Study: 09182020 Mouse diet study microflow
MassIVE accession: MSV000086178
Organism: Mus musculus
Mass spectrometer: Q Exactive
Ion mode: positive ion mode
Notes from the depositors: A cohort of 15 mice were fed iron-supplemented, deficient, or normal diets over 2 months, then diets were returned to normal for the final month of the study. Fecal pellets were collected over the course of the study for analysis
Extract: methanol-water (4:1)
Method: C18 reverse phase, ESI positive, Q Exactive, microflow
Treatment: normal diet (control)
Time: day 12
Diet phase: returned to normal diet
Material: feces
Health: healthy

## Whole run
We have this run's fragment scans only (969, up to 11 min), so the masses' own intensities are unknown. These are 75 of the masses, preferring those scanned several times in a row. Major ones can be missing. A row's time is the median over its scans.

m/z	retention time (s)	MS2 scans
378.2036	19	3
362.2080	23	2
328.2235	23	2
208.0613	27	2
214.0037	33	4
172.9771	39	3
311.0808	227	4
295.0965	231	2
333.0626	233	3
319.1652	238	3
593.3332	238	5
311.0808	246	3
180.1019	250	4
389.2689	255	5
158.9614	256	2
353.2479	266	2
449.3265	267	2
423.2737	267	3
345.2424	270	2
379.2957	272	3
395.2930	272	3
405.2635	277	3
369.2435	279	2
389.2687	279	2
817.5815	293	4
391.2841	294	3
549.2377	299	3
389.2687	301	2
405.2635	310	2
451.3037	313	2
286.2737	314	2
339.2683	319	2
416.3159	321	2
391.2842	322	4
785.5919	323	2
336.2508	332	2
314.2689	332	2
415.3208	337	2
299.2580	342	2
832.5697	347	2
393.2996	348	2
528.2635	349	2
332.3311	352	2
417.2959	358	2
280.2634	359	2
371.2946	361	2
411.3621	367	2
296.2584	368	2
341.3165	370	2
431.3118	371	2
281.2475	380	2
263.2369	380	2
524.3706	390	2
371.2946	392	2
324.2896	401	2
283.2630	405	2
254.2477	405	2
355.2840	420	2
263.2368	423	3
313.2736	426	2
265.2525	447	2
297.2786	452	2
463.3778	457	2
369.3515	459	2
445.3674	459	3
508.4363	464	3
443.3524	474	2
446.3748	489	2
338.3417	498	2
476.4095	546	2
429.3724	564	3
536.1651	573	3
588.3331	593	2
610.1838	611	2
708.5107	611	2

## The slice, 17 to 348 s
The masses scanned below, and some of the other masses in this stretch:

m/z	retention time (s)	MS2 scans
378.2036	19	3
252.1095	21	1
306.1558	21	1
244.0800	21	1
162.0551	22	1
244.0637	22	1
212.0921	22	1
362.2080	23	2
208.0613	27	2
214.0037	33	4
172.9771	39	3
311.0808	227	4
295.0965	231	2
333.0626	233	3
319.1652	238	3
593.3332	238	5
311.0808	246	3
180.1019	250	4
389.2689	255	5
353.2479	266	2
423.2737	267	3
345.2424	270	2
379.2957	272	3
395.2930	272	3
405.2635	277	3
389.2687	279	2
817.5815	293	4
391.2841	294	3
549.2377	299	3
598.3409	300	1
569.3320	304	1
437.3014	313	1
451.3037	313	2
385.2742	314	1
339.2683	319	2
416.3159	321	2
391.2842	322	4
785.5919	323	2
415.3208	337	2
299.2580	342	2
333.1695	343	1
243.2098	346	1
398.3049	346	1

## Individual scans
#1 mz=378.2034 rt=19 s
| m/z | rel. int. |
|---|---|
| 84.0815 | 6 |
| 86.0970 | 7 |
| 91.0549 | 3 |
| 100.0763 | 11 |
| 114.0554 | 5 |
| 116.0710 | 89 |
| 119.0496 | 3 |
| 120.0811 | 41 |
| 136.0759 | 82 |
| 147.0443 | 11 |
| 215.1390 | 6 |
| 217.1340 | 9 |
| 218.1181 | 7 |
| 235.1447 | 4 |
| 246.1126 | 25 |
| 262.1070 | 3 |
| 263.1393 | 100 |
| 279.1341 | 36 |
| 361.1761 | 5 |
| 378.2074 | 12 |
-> Assigned ions: 263.1393 C14H19N2O3+, 136.0759 C8H10NO+, 116.0710 C5H10NO2+. [M+H]+ of C19H27N3O5; a weak lead is Val-Tyr-Pro, CC(C)C(N)C(=O)NC(Cc1ccc(O)cc1)C(=O)N1CCCC1C(=O)O or something close to it. Estimated probability 0.52. Class: Carboxylic acids and derivatives.
Structure candidates for C19H27N3O5 [M+H]+, most likely first: Val-Tyr-Pro, CC(C)C(N)C(=O)NC(Cc1ccc(O)cc1)C(=O)N1CCCC1C(=O)O, p=13%; NCCCCC(=O)NC(Cc1ccc(O)cc1)C(=O)N1CCCC1C(=O)O (in silico), p=11%; Tyr-Val-Pro, CC(C)C(NC(=O)C(N)Cc1ccc(O)cc1)C(=O)N1CCCC1C(=O)O, p=7%; not listed, p=69%

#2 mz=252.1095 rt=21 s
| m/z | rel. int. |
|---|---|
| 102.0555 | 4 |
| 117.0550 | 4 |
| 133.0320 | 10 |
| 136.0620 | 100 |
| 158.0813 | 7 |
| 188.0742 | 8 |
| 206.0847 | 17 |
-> Tentatively Deoxyadenosine, Nc1ncnc2c1ncn2C1CC(O)C(CO)O1 (C10H13N5O3, [M+H]+). Estimated probability 0.52. Class: Purine nucleosides.
Structure candidates for C10H13N5O3 [M+H]+, most likely first: Deoxyadenosine, Nc1ncnc2c1ncn2C1CC(O)C(CO)O1, p=52%; not listed, p=48%

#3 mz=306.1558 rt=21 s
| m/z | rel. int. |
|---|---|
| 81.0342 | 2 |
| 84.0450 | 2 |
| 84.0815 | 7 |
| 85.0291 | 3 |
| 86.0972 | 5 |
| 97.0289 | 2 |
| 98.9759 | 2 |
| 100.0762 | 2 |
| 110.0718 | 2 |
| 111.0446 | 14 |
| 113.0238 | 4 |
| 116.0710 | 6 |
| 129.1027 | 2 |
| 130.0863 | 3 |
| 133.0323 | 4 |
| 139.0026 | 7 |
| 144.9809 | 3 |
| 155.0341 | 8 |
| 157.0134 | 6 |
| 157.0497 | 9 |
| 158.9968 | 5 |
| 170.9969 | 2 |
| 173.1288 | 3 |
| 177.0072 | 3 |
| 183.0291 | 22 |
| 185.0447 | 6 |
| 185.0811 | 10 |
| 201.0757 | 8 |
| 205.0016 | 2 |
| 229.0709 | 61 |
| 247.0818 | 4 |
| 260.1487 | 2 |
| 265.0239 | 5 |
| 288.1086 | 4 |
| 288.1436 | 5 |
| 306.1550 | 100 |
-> Low-mass fragments fit 173.1288 C8H17N2O2+, 157.0497 C7H9O4+, 116.0710 C5H10NO2+, 113.0238 C5H5O3+, 111.0446 C6H7O2+. Formula: undetermined. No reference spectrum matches.

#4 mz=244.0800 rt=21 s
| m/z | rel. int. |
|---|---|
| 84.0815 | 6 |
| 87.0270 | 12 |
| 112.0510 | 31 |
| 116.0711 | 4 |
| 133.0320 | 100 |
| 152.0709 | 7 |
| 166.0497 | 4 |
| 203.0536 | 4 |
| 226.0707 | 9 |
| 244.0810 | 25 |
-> Ion formula probably C8H15NNaO6+. This scan alone may not settle the call. Much of the strong signal is not assigned to this ion.

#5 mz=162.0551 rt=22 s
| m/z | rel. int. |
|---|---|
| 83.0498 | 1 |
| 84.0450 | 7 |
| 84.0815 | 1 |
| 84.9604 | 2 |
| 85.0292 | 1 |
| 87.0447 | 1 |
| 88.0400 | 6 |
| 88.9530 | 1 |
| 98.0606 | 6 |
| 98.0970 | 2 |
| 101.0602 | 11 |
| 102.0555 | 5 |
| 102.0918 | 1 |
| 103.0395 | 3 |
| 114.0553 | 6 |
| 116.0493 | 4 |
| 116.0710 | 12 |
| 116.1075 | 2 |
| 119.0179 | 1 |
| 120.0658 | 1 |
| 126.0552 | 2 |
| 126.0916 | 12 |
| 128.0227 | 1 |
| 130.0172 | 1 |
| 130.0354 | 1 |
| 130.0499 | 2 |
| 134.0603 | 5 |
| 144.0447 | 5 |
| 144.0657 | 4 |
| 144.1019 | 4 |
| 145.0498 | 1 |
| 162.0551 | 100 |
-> Mass differences fit H2O to 144.0447, CO to 134.0603, CH2O2 to 116.0493. Ion C9H8NO2+, likely [M+H]+ of C9H7NO2; structure open.

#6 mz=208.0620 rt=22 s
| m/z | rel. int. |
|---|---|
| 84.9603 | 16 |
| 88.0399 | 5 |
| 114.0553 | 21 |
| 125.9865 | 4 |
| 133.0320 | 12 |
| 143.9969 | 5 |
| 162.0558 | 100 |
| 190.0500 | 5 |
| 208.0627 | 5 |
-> Likely calcium adduct ion: CaC7H12N4O+. Estimated probability 0.51.

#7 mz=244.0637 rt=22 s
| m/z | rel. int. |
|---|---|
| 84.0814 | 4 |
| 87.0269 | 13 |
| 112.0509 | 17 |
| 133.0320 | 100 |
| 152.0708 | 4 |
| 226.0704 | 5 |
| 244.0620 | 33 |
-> Ranked ion formulas (unconfirmed): C10H14NO4S+, score 0.72. If right, neutral C10H13NO4S, [M+H]+. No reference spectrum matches.

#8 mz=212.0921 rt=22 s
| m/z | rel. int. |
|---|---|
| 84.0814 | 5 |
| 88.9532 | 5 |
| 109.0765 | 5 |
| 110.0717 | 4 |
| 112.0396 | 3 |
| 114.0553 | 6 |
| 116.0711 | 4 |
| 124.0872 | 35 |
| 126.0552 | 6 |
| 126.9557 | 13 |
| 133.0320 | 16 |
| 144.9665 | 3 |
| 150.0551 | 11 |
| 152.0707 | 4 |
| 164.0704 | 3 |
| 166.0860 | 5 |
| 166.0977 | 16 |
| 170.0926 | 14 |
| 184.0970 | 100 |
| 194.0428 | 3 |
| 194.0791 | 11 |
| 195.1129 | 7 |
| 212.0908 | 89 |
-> Mass differences fit CO to 184.0970. Low-mass fragments fit 170.0926 C7H12N3O2+, 166.0977 C8H12N3O+, 126.0552 C6H8NO2+, 114.0553 C5H8NO2+, 109.0765 C6H9N2+. Formula: undetermined. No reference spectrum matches.

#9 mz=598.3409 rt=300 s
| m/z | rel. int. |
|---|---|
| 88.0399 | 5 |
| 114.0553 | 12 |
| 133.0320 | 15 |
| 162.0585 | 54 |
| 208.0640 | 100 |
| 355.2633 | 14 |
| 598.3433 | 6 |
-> Fragments: 355.2633 C24H35O2+, 208.0640 C7H14NO4S+, 162.0585 C6H12NO2S+, 133.0320 C5H9O2S+, 114.0553 C5H8NO2+, 88.0399 C3H6NO2+. Ion C31H52NO8S+, likely [M+H]+ of C31H51NO8S; structure open. Estimated probability 0.99. Class: Steroids and steroid derivatives.
Structure candidates for C31H51NO8S [M+H]+, most likely first: CSCCC(NCC(=O)OC1CCC2(C)C(C1)CC(O)C1C2CC(O)C2(C)C(C(C)CCC(=O)O)CCC12)C(=O)O (in silico), p=17%; not listed, p=83%

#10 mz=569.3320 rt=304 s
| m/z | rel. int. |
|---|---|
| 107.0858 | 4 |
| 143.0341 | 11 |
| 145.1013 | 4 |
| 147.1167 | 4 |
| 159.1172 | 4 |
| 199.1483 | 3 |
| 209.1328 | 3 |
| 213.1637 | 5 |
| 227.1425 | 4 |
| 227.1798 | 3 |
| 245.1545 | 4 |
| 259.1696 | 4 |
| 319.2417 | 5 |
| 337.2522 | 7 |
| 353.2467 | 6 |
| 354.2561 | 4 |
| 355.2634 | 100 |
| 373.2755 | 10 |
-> Ion C30H49O10+, likely [M+H]+ of C30H48O10; structure open. Estimated probability 0.90. Class: Steroids and steroid derivatives.

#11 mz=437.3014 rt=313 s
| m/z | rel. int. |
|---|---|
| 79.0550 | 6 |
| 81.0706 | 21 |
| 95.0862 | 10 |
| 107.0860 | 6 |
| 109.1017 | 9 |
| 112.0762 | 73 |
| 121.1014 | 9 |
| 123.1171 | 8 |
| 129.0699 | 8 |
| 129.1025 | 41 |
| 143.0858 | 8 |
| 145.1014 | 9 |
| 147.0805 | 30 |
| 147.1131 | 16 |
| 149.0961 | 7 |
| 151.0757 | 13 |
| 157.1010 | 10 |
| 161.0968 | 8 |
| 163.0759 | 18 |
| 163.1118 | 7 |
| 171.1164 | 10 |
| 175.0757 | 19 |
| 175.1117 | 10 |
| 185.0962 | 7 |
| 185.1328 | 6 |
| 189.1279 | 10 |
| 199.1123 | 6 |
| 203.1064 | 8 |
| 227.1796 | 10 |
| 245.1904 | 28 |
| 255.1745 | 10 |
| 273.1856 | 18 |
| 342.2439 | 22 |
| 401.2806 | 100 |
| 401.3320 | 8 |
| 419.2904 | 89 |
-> Ion formula probably C24H41N2O5+. Estimated probability 0.69.

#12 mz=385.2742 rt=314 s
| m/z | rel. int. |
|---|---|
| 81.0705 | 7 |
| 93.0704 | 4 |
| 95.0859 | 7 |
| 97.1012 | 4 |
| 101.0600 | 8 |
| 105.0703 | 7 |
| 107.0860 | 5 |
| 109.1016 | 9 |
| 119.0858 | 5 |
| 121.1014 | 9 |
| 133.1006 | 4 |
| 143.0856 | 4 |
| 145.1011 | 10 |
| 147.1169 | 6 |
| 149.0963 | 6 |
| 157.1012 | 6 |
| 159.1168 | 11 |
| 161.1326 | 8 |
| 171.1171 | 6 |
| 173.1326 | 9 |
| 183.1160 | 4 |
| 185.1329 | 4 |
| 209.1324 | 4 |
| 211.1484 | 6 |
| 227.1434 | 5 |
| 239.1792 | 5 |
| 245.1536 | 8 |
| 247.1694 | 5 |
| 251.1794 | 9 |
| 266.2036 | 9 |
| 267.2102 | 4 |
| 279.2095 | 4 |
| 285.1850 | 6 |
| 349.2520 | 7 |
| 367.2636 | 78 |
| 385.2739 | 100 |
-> Fragment formulas: 367.2636 C25H35O2+, 159.1168 C12H15+. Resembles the [M+H-2H2O]+ spectrum of Muricholic acid (CC(CCC(=O)O)C1CCC2C3C(O)C(O)C4CC(O)CCC4(C)C3CCC12C, m/z 373.2737); the precursor differs by +C. That gives C25H37O3+. The formula is firmer than the structure.

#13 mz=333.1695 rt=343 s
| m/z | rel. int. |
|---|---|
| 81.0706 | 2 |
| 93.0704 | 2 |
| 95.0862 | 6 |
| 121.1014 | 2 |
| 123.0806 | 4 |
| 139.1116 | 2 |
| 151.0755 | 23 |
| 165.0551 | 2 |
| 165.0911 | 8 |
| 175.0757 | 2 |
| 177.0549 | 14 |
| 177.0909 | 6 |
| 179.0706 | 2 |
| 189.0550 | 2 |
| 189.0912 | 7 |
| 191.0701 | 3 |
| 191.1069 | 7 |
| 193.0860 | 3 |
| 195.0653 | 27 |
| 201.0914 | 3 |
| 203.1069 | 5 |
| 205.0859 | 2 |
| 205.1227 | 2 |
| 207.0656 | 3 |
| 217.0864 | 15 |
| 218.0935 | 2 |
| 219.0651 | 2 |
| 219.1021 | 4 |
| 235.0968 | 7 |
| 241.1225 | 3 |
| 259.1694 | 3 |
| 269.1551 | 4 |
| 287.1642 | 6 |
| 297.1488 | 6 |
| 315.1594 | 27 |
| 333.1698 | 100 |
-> The ion is C19H25O5+. Estimated probability 0.99.

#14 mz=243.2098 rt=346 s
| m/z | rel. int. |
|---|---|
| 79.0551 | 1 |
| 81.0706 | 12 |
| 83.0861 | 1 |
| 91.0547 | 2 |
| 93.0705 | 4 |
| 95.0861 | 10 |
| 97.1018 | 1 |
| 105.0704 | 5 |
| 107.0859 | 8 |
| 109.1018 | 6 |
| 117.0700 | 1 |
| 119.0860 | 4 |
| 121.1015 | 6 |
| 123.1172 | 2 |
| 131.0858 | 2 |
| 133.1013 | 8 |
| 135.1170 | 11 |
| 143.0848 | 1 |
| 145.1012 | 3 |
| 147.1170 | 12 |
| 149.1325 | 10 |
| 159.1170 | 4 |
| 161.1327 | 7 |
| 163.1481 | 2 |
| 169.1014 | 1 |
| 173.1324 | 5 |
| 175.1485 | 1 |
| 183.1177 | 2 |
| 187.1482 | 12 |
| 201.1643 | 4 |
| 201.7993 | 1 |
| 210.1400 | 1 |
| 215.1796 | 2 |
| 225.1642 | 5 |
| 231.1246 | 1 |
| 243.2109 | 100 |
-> Fragment formulas: 187.1482 C14H19+, 147.1170 C11H15+. The ion is C18H27+. Estimated probability 1.00.

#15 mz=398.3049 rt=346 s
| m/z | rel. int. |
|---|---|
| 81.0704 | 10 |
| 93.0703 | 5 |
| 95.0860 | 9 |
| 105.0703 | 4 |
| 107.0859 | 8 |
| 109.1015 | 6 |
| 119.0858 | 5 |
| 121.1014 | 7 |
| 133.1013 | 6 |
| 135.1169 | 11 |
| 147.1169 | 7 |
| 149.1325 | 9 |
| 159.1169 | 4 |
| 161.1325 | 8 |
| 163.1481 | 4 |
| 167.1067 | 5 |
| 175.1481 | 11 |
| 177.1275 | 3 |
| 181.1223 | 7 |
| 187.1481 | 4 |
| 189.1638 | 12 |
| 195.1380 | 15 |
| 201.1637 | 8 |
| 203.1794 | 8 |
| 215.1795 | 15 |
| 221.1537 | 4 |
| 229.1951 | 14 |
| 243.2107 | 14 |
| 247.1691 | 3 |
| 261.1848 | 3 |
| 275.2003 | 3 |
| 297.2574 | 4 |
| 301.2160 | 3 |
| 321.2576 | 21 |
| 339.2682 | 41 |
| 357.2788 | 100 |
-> Fragment formulas: 357.2788 C24H37O2+, 339.2682 C24H35O+, 321.2576 C24H33+, 195.1380 C12H19O2+. Ion formula probably C26H40NO2+. Estimated probability 0.65.

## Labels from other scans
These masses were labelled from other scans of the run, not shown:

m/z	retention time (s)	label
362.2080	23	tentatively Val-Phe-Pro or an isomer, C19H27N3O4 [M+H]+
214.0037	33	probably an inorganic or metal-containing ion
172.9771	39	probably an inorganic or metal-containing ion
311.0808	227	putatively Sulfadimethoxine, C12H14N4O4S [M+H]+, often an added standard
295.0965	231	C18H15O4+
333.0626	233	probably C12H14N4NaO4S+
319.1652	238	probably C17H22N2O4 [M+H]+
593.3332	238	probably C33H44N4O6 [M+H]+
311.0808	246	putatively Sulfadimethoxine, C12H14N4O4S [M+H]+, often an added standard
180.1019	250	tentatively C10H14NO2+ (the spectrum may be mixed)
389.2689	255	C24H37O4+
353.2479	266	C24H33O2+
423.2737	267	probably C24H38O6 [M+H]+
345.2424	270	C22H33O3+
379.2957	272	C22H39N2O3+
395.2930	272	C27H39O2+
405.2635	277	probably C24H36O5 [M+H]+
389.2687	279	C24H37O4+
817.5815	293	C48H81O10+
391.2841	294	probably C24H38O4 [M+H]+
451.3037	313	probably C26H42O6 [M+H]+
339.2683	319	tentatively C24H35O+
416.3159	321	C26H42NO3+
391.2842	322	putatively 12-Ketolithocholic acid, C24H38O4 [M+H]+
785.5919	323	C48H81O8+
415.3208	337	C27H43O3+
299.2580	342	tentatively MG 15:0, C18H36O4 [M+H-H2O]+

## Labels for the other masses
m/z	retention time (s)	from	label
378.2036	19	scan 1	tentatively Val-Tyr-Pro or an isomer, C19H27N3O5 [M+H]+
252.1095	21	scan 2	tentatively Deoxyadenosine, C10H13N5O3 [M+H]+
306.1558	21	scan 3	not assigned
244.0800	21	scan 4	tentatively C8H15NNaO6+ (the spectrum may be mixed)
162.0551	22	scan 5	probably C9H7NO2 [M+H]+
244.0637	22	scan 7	not assigned
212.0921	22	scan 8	not assigned
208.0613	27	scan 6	probably a calcium adduct ion
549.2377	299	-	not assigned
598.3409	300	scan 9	probably C31H51NO8S [M+H]+
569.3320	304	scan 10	probably C30H48O10 [M+H]+
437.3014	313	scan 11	tentatively C24H41N2O5+
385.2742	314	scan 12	C25H37O3+
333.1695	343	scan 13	C19H25O5+
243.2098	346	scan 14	C18H27+
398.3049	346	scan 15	tentatively C26H40NO2+